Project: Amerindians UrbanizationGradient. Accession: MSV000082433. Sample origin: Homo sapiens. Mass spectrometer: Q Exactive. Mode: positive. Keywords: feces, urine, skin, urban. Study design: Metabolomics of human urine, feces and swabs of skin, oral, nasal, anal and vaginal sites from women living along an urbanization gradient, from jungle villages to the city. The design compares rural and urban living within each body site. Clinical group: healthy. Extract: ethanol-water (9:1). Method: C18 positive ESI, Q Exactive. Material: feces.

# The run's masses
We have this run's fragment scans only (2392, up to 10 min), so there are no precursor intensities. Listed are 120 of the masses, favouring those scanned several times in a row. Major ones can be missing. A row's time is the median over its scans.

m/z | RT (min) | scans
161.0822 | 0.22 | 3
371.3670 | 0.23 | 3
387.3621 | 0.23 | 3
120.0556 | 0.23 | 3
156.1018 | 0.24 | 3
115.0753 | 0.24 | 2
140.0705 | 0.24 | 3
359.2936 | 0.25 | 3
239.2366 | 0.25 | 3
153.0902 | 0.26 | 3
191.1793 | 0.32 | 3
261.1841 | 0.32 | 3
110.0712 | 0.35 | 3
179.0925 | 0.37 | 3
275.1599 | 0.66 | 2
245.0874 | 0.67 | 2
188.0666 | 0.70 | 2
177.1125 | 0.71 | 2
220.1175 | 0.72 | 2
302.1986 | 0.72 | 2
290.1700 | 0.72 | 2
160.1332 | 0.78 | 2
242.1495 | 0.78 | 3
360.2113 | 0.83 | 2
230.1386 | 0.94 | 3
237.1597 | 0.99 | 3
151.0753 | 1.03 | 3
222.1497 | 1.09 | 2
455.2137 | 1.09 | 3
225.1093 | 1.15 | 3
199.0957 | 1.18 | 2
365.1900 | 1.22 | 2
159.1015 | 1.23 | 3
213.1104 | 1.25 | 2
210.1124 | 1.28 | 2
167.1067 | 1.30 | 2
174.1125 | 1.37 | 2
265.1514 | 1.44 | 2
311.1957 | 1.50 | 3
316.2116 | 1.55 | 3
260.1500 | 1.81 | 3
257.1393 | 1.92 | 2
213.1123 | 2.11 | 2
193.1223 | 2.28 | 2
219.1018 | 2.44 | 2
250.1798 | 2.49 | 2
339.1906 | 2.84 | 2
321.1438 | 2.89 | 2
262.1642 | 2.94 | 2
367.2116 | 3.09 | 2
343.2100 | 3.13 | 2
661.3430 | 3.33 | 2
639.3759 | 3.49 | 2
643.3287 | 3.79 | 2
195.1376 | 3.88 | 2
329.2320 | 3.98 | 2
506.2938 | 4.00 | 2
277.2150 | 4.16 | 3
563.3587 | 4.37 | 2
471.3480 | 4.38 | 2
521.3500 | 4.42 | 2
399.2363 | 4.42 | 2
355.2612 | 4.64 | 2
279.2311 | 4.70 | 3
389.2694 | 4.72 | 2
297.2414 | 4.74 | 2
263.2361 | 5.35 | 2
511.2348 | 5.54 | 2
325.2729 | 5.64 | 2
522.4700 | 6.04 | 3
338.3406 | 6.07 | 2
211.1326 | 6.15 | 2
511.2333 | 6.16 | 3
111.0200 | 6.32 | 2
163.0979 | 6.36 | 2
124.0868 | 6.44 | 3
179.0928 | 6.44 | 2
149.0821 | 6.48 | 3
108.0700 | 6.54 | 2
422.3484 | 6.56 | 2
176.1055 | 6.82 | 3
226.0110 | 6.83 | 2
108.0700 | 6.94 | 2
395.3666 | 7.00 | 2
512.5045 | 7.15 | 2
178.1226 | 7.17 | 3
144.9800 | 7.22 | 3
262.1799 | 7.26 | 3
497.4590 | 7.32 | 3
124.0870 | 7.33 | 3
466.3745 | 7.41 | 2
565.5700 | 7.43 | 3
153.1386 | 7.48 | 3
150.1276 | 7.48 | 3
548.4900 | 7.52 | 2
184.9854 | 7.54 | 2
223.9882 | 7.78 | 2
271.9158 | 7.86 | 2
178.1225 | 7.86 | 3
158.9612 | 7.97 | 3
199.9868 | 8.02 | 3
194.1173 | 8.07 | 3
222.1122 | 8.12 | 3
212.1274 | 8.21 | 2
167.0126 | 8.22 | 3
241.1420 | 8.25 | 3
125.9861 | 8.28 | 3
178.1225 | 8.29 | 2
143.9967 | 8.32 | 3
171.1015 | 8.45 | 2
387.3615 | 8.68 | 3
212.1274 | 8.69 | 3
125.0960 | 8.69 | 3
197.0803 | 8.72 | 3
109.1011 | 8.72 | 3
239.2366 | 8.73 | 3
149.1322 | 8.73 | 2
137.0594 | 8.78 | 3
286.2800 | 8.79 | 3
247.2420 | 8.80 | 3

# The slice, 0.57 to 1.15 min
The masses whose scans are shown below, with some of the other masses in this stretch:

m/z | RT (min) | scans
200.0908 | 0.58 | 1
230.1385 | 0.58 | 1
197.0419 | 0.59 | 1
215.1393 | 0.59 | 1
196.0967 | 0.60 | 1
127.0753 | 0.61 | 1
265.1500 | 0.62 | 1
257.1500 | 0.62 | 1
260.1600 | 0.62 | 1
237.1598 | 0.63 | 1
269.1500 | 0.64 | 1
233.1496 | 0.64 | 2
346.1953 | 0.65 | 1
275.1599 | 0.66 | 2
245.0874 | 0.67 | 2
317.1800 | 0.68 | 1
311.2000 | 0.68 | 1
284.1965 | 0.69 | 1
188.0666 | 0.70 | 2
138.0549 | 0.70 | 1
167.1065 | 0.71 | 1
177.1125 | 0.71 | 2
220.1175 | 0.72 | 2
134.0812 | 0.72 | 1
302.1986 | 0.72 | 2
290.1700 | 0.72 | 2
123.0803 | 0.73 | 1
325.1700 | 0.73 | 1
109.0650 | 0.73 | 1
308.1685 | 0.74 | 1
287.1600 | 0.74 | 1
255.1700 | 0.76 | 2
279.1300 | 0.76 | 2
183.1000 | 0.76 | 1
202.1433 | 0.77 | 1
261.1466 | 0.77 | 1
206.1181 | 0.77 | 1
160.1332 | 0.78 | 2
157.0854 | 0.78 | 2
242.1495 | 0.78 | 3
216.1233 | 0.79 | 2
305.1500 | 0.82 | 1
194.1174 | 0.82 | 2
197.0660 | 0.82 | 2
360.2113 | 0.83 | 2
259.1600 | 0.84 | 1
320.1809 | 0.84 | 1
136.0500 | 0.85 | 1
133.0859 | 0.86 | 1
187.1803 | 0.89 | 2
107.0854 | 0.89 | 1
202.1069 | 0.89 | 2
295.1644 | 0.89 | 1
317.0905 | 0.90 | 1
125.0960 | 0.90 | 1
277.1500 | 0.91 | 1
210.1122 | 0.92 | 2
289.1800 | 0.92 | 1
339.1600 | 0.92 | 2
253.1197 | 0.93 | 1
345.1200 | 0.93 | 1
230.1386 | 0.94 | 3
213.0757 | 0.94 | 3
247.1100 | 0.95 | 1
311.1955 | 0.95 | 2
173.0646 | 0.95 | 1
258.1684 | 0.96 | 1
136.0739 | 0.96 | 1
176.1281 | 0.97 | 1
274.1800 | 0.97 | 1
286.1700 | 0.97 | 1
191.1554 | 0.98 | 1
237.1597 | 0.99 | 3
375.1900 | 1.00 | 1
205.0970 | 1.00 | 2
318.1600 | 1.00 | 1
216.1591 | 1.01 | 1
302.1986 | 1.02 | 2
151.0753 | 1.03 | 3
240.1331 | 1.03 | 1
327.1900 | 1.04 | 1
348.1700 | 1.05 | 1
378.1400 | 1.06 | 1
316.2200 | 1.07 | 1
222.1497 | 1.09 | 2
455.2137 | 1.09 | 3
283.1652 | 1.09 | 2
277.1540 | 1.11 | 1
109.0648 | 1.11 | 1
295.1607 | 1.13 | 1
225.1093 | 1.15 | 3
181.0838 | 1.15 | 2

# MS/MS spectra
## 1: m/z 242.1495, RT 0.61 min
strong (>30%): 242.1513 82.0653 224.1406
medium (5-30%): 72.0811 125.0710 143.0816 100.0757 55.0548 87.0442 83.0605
Composition C11H20N3O3+; not identified further.
Peak assignments:
- 55.0548 = C4H7+ (C7H13N3O3 lost)
- 72.0811 = C4H10N+ (C7H10N2O3 lost)
- 82.0653 = C5H8N+ (C6H12N2O3 lost)
- 83.0605 = C4H7N2+ (C7H13NO3 lost)
- 87.0442 = C4H7O2+ (C7H13N3O lost)
- 100.0757 = C5H10NO+ (C6H10N2O2 lost)
- 125.0710 = C6H9N2O+ (C5H11NO2 lost)
- 143.0816 = C6H11N2O2+ (C5H9NO lost)
- 224.1406 = C11H18N3O2+ (H2O lost)
- 242.1513 = C11H20N3O3+ (precursor)

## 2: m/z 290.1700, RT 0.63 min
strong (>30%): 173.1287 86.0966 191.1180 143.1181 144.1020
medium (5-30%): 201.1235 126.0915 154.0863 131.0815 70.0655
Likely formula C12H23N3O5 ([M+H]+, ion C12H24N3O5+).
Peak assignments:
- 70.0655 = C4H8N+
- 86.0966 = C5H12N+
- 126.0915 = C7H12NO+ (C5H12N2O4 lost)
- 131.0815 = C5H11N2O2+ (C7H13NO3 lost)
- 143.1181 = C7H15N2O+ (C5H9NO4 lost)
- 144.1020 = C7H14NO2+ (C5H10N2O3 lost)
- 154.0863 = C8H12NO2+ (C4H12N2O3 lost)
- 173.1287 = C8H17N2O2+ (C4H7NO3 lost)
- 191.1180 = C11H15N2O+
- 201.1235 = C9H17N2O3+ (C3H7NO2 lost)

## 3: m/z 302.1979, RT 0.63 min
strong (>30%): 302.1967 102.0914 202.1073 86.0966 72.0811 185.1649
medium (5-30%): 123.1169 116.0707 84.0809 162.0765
Likely formula C15H27NO5 ([M+H]+, ion C15H28NO5+).
Peak assignments:
- 72.0811 = C4H10N+
- 84.0809 = C5H10N+
- 86.0966 = C5H12N+
- 102.0914 = C5H12NO+
- 116.0707 = C5H10NO2+ (C10H18O3 lost)
- 123.1169 = C9H15+ (C6H13NO5 lost)
- 162.0765 = C6H12NO4+ (C9H16O lost)
- 202.1073 = C9H16NO4+ (C6H12O lost)
- 302.1967 = C15H28NO5+ (precursor)
Candidates for C15H27NO5 [M+H]+, with the chance of each:
- CC1(C)CC(O)CC(C)(C)N1CCOC(=O)CCC(=O)O, p=0.23
- CC1(C)CC(OC(=O)CCC(=O)O)CC(C)(C)N1CCO, p=0.17
- not listed, p=0.60

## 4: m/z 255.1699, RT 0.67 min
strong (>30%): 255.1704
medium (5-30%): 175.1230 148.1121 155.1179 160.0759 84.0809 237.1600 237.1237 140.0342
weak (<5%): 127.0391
Likely formula C13H22N2O3 ([M+H]+, ion C13H23N2O3+).
Peak assignments:
- 84.0809 = C5H10N+ (C8H13NO3 lost)
- 127.0391 = C6H7O3+ (C7H16N2 lost)
- 140.0342 = C6H6NO3+ (C7H17N lost)
- 148.1121 = C10H14N+ (C3H9NO3 lost)
- 155.1179 = C8H15N2O+ (C5H8O2 lost)
- 160.0759 = C10H10NO+
- 175.1230 = C11H15N2+
- 237.1600 = C13H21N2O2+ (H2O lost)
- 255.1704 = C13H23N2O3+ (precursor)

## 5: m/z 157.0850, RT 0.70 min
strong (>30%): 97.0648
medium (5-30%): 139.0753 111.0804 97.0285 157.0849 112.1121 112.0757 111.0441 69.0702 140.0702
Likely formula C8H12O3 ([M+H]+, ion C8H13O3+). This scan alone may not settle the call.
Peak assignments:
- 69.0702 = C5H9+ (C3H4O3 lost)
- 97.0285 = C5H5O2+ (C3H8O lost)
- 97.0648 = C6H9O+ (C2H4O2 lost)
- 111.0441 = C6H7O2+ (C2H6O lost)
- 111.0804 = C7H11O+ (CH2O2 lost)
- 139.0753 = C8H11O2+ (H2O lost)
- 157.0849 = C8H13O3+ (precursor)

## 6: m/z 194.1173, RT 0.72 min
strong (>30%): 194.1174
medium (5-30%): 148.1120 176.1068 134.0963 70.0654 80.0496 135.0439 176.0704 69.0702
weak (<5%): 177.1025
Composition C11H16NO2+; not identified further.
Peak assignments:
- 69.0702 = C5H9+ (C6H7NO2 lost)
- 70.0654 = C4H8N+ (C7H8O2 lost)
- 80.0496 = C5H6N+ (C6H10O2 lost)
- 134.0963 = C9H12N+ (C2H4O2 lost)
- 135.0439 = C8H7O2+ (C3H9N lost)
- 148.1120 = C10H14N+ (CH2O2 lost)
- 176.1068 = C11H14NO+ (H2O lost)
- 194.1174 = C11H16NO2+ (precursor)

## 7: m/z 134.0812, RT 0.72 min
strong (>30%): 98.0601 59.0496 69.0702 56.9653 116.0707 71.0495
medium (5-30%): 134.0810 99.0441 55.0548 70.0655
Composition C5H12NO3+; not identified further.
Peak assignments:
- 55.0548 = C4H7+ (CH5NO3 lost)
- 59.0496 = C3H7O+ (C2H5NO2 lost)
- 70.0655 = C4H8N+ (CH2O2 + H2O lost)
- 71.0495 = C4H7O+ (CH5NO2 lost)
- 98.0601 = C5H8NO+ (2 H2O lost)
- 99.0441 = C5H7O2+ (H2O + NH3 lost)
- 116.0707 = C5H10NO2+ (H2O lost)
- 134.0810 = C5H12NO3+ (precursor)

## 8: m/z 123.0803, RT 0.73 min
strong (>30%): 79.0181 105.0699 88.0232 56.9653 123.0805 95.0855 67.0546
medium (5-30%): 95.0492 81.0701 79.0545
Likely formula C8H10O ([M+H]+, ion C8H11O+).
Peak assignments:
- 67.0546 = C5H7+ (C3H4O lost)
- 79.0181 = C5H3O+ (C3H8 lost)
- 79.0545 = C6H7+ (C2H4O lost)
- 81.0701 = C6H9+ (C2H2O lost)
- 95.0492 = C6H7O+ (C2H4 lost)
- 95.0855 = C7H11+ (CO lost)
- 105.0699 = C8H9+ (H2O lost)
- 123.0805 = C8H11O+ (precursor)

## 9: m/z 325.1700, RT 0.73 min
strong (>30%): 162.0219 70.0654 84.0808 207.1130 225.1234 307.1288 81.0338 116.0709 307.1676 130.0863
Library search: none. No formula scored well. Small ions: 116.0709 C5H10NO2+, 84.0808 C5H10N+, 70.0654 C4H8N+. Often a marker: 84.0808 (lysine or pipecolate immonium), 70.0654 (proline immonium); isomers are possible.

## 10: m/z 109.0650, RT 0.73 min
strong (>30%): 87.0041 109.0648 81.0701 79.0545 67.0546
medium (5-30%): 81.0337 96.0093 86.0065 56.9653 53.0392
Composition C7H9O+; not identified further.
Peak assignments:
- 53.0392 = C4H5+ (C3H4O lost)
- 67.0546 = C5H7+ (C2H2O lost)
- 79.0545 = C6H7+ (CH2O lost)
- 81.0337 = C5H5O+ (C2H4 lost)
- 81.0701 = C6H9+ (CO lost)
- 109.0648 = C7H9O+ (precursor)

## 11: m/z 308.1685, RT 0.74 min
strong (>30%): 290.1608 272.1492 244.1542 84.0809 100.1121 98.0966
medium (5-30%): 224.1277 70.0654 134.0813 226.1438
Tentative composition C13H26NO7+.
Peak assignments:
- 70.0654 = C4H8N+
- 84.0809 = C5H10N+
- 98.0966 = C6H12N+
- 100.1121 = C6H14N+
- 134.0813 = C5H12NO3+ (C8H14O4 lost)
- 224.1277 = C12H18NO3+
- 226.1438 = C12H20NO3+
- 244.1542 = C12H22NO4+ (CH2O2 + H2O lost)
- 272.1492 = C13H22NO5+ (2 H2O lost)
- 290.1608 = C13H24NO6+ (H2O lost)

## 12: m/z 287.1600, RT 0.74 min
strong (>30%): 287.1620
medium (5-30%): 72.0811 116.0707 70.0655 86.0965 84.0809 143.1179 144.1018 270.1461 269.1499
Likely formula C13H22N2O5 ([M+H]+, ion C13H23N2O5+). Likely class: Carboxylic acids and derivatives.
Peak assignments:
- 70.0655 = C4H8N+
- 72.0811 = C4H10N+
- 84.0809 = C5H10N+
- 86.0965 = C5H12N+
- 116.0707 = C5H10NO2+ (C8H13NO3 lost)
- 143.1179 = C7H15N2O+ (C6H8O4 lost)
- 144.1018 = C7H14NO2+ (C6H9NO3 lost)
- 269.1499 = C13H21N2O4+ (H2O lost)
- 287.1620 = C13H23N2O5+ (precursor)

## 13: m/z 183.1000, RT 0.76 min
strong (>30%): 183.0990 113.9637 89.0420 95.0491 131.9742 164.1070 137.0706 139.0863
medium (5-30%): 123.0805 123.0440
Tentative composition C6H11N6O+. This scan alone may not settle the call.

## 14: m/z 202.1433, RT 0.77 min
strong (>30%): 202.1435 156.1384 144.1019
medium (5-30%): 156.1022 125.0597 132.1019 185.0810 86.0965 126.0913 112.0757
Likely formula C10H19NO3 ([M+H]+, ion C10H20NO3+).
Peak assignments:
- 86.0965 = C5H12N+ (C5H8O3 lost)
- 112.0757 = C6H10NO+ (C4H10O2 lost)
- 125.0597 = C7H9O2+
- 126.0913 = C7H12NO+ (C3H8O2 lost)
- 132.1019 = C6H14NO2+ (C4H6O lost)
- 144.1019 = C7H14NO2+ (C3H6O lost)
- 156.1022 = C8H14NO2+ (C2H6O lost)
- 156.1384 = C9H18NO+ (CH2O2 lost)
- 202.1435 = C10H20NO3+ (precursor)
Candidates for C10H19NO3 [M+H]+, with the chance of each:
- CC(=O)CC(C)NC(C(=O)O)C(C)C, p=0.24
- CC(=O)CCNC(CC(C)C)C(=O)O (in silico), p=0.03
- not listed, p=0.73

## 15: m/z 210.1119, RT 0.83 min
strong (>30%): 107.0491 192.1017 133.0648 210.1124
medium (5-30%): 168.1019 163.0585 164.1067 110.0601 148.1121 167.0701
Composition C11H16NO3+; not identified further.
Peak assignments:
- 107.0491 = C7H7O+ (C4H9NO2 lost)
- 110.0601 = C6H8NO+ (C5H8O2 lost)
- 133.0648 = C9H9O+ (C2H7NO2 lost)
- 148.1121 = C10H14N+ (CH2O3 lost)
- 164.1067 = C10H14NO+ (CH2O2 lost)
- 167.0701 = C9H11O3+ (C2H5N lost)
- 168.1019 = C9H14NO2+ (C2H2O lost)
- 192.1017 = C11H14NO2+ (H2O lost)
- 210.1124 = C11H16NO3+ (precursor)

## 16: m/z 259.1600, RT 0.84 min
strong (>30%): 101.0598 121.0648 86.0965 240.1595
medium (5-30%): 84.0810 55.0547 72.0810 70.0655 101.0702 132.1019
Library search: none. No formula scored well. Small ions: 86.0965 C5H12N+, 84.0810 C5H10N+, 72.0810 C4H10N+, 70.0655 C4H8N+, 55.0547 C4H7+. Often a marker: 86.0965 (leucine or isoleucine immonium), 84.0810 (lysine or pipecolate immonium), 70.0655 (proline immonium); isomers are possible.

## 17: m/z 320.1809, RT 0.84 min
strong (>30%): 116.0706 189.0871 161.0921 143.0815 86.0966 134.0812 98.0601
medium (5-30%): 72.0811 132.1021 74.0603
Likely formula C13H25N3O6 ([M+H]+, ion C13H26N3O6+). Likely class: Carboxylic acids and derivatives.
Peak assignments:
- 72.0811 = C4H10N+
- 74.0603 = C3H8NO+
- 86.0966 = C5H12N+
- 98.0601 = C5H8NO+
- 116.0706 = C5H10NO2+
- 132.1021 = C6H14NO2+ (C7H12N2O4 lost)
- 134.0812 = C5H12NO3+ (C8H14N2O3 lost)
- 143.0815 = C6H11N2O2+ (C7H15NO4 lost)
- 161.0921 = C6H13N2O3+ (C7H13NO3 lost)
- 189.0871 = C7H13N2O4+ (C6H13NO2 lost)
Candidates for C13H25N3O6 [M+H]+, with the chance of each:
- Ser-Thr-Ile, CCC(C)C(NC(=O)C(NC(=O)C(N)CO)C(C)O)C(=O)O, p=0.10
- Ser-Thr-Leu, CC(C)CC(NC(=O)C(NC(=O)C(N)CO)C(C)O)C(=O)O, p=0.10
- not listed, p=0.80

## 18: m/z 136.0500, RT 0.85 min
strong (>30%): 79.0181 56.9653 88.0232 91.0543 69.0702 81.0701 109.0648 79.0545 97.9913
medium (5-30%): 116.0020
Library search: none. No formula scored well. Small ions: 91.0543 C7H7+, 81.0701 C6H9+, 79.0181 C5H3O+, 69.0702 C5H9+. Often a marker: 91.0543 (benzyl or tropylium); isomers are possible.

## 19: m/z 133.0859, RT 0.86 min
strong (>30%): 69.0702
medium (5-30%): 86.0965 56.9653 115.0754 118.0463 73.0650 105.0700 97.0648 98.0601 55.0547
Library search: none. No formula scored well. Mass differences fit H2O to 115.0754, 2 H2O to 97.0648, C2H4O2 to 73.0650, CH2O2 + H2O to 69.0702. Small ions: 69.0702 C5H9+, 55.0547 C4H7+.

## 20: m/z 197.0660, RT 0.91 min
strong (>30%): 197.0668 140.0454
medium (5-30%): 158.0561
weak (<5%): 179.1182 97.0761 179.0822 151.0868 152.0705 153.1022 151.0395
Likely formula C7H8N4O3 ([M+H]+, ion C7H9N4O3+).
Peak assignments:
- 97.0761 = C5H9N2+ (C2N2O3 lost)
- 140.0454 = C5H6N3O2+ (C2H3NO lost)
- 158.0561 = C5H8N3O3+ (C2HN lost)
- 197.0668 = C7H9N4O3+ (precursor)
Candidates for C7H8N4O3 [M+H]+, with the chance of each:
- 1,7-dimethyluric acid, Cn1c(=O)[nH]c2[nH]c(=O)n(C)c2c1=O, p=0.15
- not listed, p=0.85

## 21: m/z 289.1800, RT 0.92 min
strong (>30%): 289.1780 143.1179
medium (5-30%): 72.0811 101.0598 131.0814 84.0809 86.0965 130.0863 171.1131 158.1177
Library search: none. No formula scored well. Small ions: 86.0965 C5H12N+, 84.0809 C5H10N+, 72.0811 C4H10N+. Often a marker: 86.0965 (leucine or isoleucine immonium), 84.0809 (lysine or pipecolate immonium); isomers are possible.

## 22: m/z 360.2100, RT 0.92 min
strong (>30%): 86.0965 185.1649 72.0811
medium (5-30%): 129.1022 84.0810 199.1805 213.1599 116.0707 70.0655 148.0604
Tentative composition C16H30N3O6+. This scan alone may not settle the call.
Peak assignments:
- 70.0655 = C4H8N+
- 72.0811 = C4H10N+
- 84.0810 = C5H10N+
- 86.0965 = C5H12N+
- 116.0707 = C5H10NO2+
- 129.1022 = C6H13N2O+
- 148.0604 = C5H10NO4+
- 185.1649 = C10H21N2O+ (C6H9NO5 lost)
- 199.1805 = C11H23N2O+ (C5H7NO5 lost)
- 213.1599 = C11H21N2O2+ (C5H9NO4 lost)

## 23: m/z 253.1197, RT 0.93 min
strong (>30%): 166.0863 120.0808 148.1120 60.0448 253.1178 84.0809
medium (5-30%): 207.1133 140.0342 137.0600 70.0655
[M+H]+ of C12H16N2O4; a weak lead is Ser-phe, NC(CO)C(=O)NC(Cc1ccccc1)C(=O)O or something close to it. Likely class: Carboxylic acids and derivatives.
Peak assignments:
- 60.0448 = C2H6NO+ (C10H11NO3 lost)
- 70.0655 = C4H8N+ (C8H9NO4 lost)
- 84.0809 = C5H10N+ (C7H7NO4 lost)
- 120.0808 = C8H10N+ (C4H7NO4 lost)
- 137.0600 = C8H9O2+ (C4H8N2O2 lost)
- 140.0342 = C6H6NO3+ (C6H11NO lost)
- 148.1120 = C10H14N+ (C2H3NO4 lost)
- 166.0863 = C9H12NO2+ (C3H5NO2 lost)
- 207.1133 = C11H15N2O2+ (CH2O2 lost)
- 253.1178 = C12H17N2O4+ (precursor)

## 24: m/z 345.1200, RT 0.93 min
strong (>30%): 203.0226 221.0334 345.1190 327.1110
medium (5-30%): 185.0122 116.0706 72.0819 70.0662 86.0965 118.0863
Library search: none. Tentative formulas, best first: C14H22N2O6P+, score 0.67. If right, neutral C14H21N2O6P, [M+H]+. Assuming C14H22N2O6P+: assigned ions: 327.1110 C14H20N2O5P+, 221.0334 C6H10N2O5P+, 203.0226 C6H8N2O4P+, 185.0122 C6H6N2O3P+, 118.0863 C5H12NO2+, 116.0706 C5H10NO2+, 86.0965 C5H12N+, 72.0819 C4H10N+, 70.0662 C4H8N+. Mass differences fit H2O to 327.1110.

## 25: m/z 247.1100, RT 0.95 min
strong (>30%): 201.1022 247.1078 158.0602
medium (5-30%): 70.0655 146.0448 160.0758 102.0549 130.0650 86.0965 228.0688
Likely formula C13H14N2O3 ([M+H]+, ion C13H15N2O3+).
Peak assignments:
- 70.0655 = C4H8N+ (C9H7NO3 lost)
- 102.0549 = C4H8NO2+ (C9H7NO lost)
- 130.0650 = C9H8N+ (C4H7NO3 lost)
- 158.0602 = C10H8NO+ (C3H7NO2 lost)
- 160.0758 = C10H10NO+ (C3H5NO2 lost)
- 201.1022 = C12H13N2O+ (CH2O2 lost)
- 247.1078 = C13H15N2O3+ (precursor)

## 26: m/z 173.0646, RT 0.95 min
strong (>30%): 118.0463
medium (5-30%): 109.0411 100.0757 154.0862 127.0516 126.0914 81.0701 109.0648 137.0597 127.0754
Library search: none. No formula scored well. Small ions: 81.0701 C6H9+.

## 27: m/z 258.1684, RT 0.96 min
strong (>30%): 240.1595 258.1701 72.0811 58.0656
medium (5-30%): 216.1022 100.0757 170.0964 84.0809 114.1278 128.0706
Likely formula C13H23NO4 ([M+H]+, ion C13H24NO4+). This scan alone may not settle the call.
Peak assignments:
- 58.0656 = C3H8N+
- 72.0811 = C4H10N+ (C9H14O4 lost)
- 84.0809 = C5H10N+ (C8H14O4 lost)
- 100.0757 = C5H10NO+ (C8H14O3 lost)
- 114.1278 = C7H16N+ (C6H8O4 lost)
- 128.0706 = C6H10NO2+ (C7H14O2 lost)
- 170.0964 = C12H12N+
- 240.1595 = C13H22NO3+ (H2O lost)
- 258.1701 = C13H24NO4+ (precursor)
Candidates for C13H23NO4 [M+H]+, with the chance of each:
- 4-oxo-4-(2,2,6,6-tetramethylpiperidin-4-yl)oxybutanoic acid, CC1(C)CC(OC(=O)CCC(=O)O)CC(C)(C)N1, p=0.36
- COC(=O)CC(=O)OC1CC(C)(C)NC(C)(C)C1, p=0.06
- not listed, p=0.58

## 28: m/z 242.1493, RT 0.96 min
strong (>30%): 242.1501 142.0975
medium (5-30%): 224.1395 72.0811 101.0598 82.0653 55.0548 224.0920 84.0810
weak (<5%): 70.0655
Likely formula C11H19N3O3 ([M+H]+, ion C11H20N3O3+).
Peak assignments:
- 55.0548 = C4H7+ (C7H13N3O3 lost)
- 70.0655 = C4H8N+ (C7H12N2O3 lost)
- 72.0811 = C4H10N+ (C7H10N2O3 lost)
- 82.0653 = C5H8N+ (C6H12N2O3 lost)
- 84.0810 = C5H10N+ (C6H10N2O3 lost)
- 101.0598 = C5H9O2+ (C6H11N3O lost)
- 142.0975 = C6H12N3O+ (C5H8O2 lost)
- 224.1395 = C11H18N3O2+ (H2O lost)
- 242.1501 = C11H20N3O3+ (precursor)

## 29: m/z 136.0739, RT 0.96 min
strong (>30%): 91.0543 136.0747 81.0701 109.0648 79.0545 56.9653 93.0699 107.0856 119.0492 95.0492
Tentative composition C6H11NNaO+. Another ion of the same compound would help confirm this.

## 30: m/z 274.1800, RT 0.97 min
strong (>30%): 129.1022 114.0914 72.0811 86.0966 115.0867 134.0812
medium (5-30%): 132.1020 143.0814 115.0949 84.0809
Likely formula C17H23NO2 ([M+H]+, ion C17H24NO2+).
Peak assignments:
- 72.0811 = C4H10N+
- 84.0809 = C5H10N+ (C12H14O2 lost)
- 86.0966 = C5H12N+ (C12H12O2 lost)
- 114.0914 = C6H12NO+ (C11H12O lost)
- 132.1020 = C6H14NO2+ (C11H10 lost)

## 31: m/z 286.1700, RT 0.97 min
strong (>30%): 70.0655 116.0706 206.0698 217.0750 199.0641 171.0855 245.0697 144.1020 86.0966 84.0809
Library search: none. No formula scored well. Small ions: 86.0966 C5H12N+, 84.0809 C5H10N+, 70.0655 C4H8N+. Often a marker: 86.0966 (leucine or isoleucine immonium), 84.0809 (lysine or pipecolate immonium), 70.0655 (proline immonium); isomers are possible.

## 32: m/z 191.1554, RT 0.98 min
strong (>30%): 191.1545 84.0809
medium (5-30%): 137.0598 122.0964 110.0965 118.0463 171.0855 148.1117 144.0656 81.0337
Tentative composition C12H19N2+. The call may need more than this one scan.
Peak assignments:
- 84.0809 = C5H10N+ (C7H9N lost)
- 110.0965 = C7H12N+ (C5H7N lost)
- 122.0964 = C8H12N+ (C4H7N lost)
- 148.1117 = C10H14N+ (C2H5N lost)
- 191.1545 = C12H19N2+ (precursor)

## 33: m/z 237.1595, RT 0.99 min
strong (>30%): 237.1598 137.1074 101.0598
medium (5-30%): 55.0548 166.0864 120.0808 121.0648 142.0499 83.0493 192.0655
Tentative composition C13H21N2O2+.
Peak assignments:
- 55.0548 = C4H7+ (C9H14N2O2 lost)
- 83.0493 = C5H7O+ (C8H14N2O lost)
- 101.0598 = C5H9O2+ (C8H12N2 lost)
- 120.0808 = C8H10N+ (C5H11NO2 lost)
- 121.0648 = C8H9O+ (C5H12N2O lost)
- 137.1074 = C8H13N2+ (C5H8O2 lost)
- 166.0864 = C9H12NO2+ (C4H9N lost)
- 237.1598 = C13H21N2O2+ (precursor)

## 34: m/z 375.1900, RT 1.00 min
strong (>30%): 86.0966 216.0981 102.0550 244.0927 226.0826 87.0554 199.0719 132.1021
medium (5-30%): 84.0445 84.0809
Likely formula C15H26N4O7 ([M+H]+, ion C15H27N4O7+).
Peak assignments:
- 84.0445 = C4H6NO+
- 84.0809 = C5H10N+
- 86.0966 = C5H12N+
- 87.0554 = C3H7N2O+
- 102.0550 = C4H8NO2+
- 132.1021 = C6H14NO2+
- 199.0719 = C8H11N2O4+ (C7H16N2O3 lost)
- 216.0981 = C8H14N3O4+ (C7H13NO3 lost)
- 226.0826 = C9H12N3O4+ (C6H15NO3 lost)
- 244.0927 = C9H14N3O5+ (C6H13NO2 lost)
Candidates for C15H26N4O7 [M+H]+, with the chance of each:
- Asn-Glu-Ile, CCC(C)C(NC(=O)C(CCC(=O)O)NC(=O)C(N)CC(N)=O)C(=O)O, p=0.09
- Asn-Glu-Leu, CC(C)CC(NC(=O)C(CCC(=O)O)NC(=O)C(N)CC(N)=O)C(=O)O, p=0.06
- not listed, p=0.85

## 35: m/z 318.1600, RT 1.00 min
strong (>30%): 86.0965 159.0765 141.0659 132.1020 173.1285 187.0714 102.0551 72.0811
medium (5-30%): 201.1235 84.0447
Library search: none. No formula scored well. Small ions: 102.0551 C4H8NO2+, 86.0965 C5H12N+, 84.0447 C4H6NO+, 72.0811 C4H10N+. Often a marker: 86.0965 (leucine or isoleucine immonium), 84.0447 (glutamate or glutamine fragment); isomers are possible.

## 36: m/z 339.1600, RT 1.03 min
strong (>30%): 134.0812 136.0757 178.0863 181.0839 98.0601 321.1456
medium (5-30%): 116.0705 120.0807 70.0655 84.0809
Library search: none. No formula scored well. Small ions: 134.0812 C5H12NO3+, 120.0807 C8H10N+, 116.0705 C5H10NO2+, 84.0809 C5H10N+, 70.0655 C4H8N+. Often a marker: 120.0807 (phenylalanine immonium), 84.0809 (lysine or pipecolate immonium), 70.0655 (proline immonium); isomers are possible.

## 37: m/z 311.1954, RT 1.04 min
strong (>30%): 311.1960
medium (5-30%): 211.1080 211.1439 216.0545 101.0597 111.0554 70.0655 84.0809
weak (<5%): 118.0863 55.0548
Tentative composition C16H27N2O4+. Another ion of the same compound would help confirm this.
Peak assignments:
- 55.0548 = C4H7+
- 70.0655 = C4H8N+
- 84.0809 = C5H10N+
- 101.0597 = C5H9O2+
- 111.0554 = C5H7N2O+
- 118.0863 = C5H12NO2+ (C11H15NO2 lost)
- 211.1080 = C10H15N2O3+ (C6H12O lost)
- 211.1439 = C11H19N2O2+ (C5H8O2 lost)
- 311.1960 = C16H27N2O4+ (precursor)

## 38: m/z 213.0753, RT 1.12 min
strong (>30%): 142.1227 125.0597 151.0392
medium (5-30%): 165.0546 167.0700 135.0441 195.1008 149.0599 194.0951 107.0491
Likely formula C10H12O5 ([M+H]+, ion C10H13O5+).
Peak assignments:
- 107.0491 = C7H7O+ (C3H6O4 lost)
- 125.0597 = C7H9O2+ (C3H4O3 lost)
- 135.0441 = C8H7O2+ (C2H6O3 lost)
- 149.0599 = C9H9O2+ (CH2O2 + H2O lost)
- 151.0392 = C8H7O3+ (C2H6O2 lost)
- 165.0546 = C9H9O3+ (CH4O2 lost)
- 167.0700 = C9H11O3+ (CH2O2 lost)

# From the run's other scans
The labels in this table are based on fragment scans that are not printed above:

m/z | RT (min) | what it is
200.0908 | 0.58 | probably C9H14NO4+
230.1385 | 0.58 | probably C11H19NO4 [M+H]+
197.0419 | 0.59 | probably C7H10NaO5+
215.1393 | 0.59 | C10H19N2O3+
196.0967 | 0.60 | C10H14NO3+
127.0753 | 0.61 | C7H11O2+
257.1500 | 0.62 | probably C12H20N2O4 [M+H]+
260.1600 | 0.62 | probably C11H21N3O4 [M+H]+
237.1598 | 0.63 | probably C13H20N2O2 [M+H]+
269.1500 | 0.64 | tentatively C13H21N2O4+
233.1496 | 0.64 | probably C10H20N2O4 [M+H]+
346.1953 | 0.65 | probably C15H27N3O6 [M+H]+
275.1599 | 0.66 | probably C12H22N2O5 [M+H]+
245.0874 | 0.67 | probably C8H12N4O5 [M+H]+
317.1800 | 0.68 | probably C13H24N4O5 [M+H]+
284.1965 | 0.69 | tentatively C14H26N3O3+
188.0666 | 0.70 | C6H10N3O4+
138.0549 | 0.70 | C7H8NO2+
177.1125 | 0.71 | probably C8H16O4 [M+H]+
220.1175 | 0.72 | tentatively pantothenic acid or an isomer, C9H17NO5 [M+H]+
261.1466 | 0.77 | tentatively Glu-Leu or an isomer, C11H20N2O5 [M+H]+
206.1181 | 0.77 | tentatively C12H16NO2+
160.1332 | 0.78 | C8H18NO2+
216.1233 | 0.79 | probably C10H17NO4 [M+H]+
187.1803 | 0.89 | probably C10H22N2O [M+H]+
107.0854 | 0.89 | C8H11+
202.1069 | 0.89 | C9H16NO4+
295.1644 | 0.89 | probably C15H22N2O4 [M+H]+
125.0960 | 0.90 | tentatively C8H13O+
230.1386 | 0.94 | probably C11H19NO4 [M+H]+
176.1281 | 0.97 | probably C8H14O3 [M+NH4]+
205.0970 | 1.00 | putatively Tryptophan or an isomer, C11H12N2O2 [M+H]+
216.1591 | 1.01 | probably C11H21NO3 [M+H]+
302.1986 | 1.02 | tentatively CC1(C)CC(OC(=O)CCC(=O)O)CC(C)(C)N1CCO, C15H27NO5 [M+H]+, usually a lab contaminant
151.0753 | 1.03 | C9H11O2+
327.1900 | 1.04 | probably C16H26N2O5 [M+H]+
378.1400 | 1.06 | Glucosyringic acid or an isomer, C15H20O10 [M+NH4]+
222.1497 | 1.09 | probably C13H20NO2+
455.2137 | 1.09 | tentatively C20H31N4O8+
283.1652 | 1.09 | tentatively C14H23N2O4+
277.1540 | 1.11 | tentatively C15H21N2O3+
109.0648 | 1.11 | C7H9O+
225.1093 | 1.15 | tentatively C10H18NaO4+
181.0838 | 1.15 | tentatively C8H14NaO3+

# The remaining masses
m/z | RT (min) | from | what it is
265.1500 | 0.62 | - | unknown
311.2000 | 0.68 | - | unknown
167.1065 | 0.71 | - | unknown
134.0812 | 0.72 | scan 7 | C5H12NO3+
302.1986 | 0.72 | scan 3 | probably C15H27NO5 [M+H]+
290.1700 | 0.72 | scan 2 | probably C12H23N3O5 [M+H]+
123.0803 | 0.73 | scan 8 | probably C8H10O [M+H]+
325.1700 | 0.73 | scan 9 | unknown
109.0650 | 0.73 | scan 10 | C7H9O+
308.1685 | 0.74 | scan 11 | tentatively C13H26NO7+
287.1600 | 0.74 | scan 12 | probably C13H22N2O5 [M+H]+
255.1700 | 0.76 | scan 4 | probably C13H22N2O3 [M+H]+
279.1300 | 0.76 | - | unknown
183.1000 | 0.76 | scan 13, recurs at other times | tentatively C6H11N6O+ (perhaps background, or a peak's tail)
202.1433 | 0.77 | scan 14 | probably C10H19NO3 [M+H]+
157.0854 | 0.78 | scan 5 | probably C8H12O3 [M+H]+
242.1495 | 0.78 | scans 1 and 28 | probably C11H19N3O3 [M+H]+
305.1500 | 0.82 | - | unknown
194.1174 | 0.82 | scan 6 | C11H16NO2+
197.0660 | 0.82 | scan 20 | probably C7H8N4O3 [M+H]+
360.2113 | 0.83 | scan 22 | tentatively C16H30N3O6+
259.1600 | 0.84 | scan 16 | unknown
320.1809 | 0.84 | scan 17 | probably C13H25N3O6 [M+H]+
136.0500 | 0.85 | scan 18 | unknown
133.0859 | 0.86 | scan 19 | unknown
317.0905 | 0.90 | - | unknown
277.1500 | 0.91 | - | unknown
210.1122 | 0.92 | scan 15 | C11H16NO3+
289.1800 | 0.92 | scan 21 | unknown
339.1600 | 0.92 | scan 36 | unknown
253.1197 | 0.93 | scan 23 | tentatively Ser-phe or an isomer, C12H16N2O4 [M+H]+
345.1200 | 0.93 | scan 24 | unknown
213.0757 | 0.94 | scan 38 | probably C10H12O5 [M+H]+
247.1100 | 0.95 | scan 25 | probably C13H14N2O3 [M+H]+
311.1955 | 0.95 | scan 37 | tentatively C16H27N2O4+
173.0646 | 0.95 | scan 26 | unknown
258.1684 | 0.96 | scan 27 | probably C13H23NO4 [M+H]+
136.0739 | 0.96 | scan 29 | tentatively C6H11NNaO+
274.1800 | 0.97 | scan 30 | probably C17H23NO2 [M+H]+
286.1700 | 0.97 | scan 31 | unknown
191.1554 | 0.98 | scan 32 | tentatively C12H19N2+
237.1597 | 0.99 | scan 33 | tentatively C13H21N2O2+
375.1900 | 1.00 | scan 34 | probably C15H26N4O7 [M+H]+
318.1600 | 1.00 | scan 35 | unknown
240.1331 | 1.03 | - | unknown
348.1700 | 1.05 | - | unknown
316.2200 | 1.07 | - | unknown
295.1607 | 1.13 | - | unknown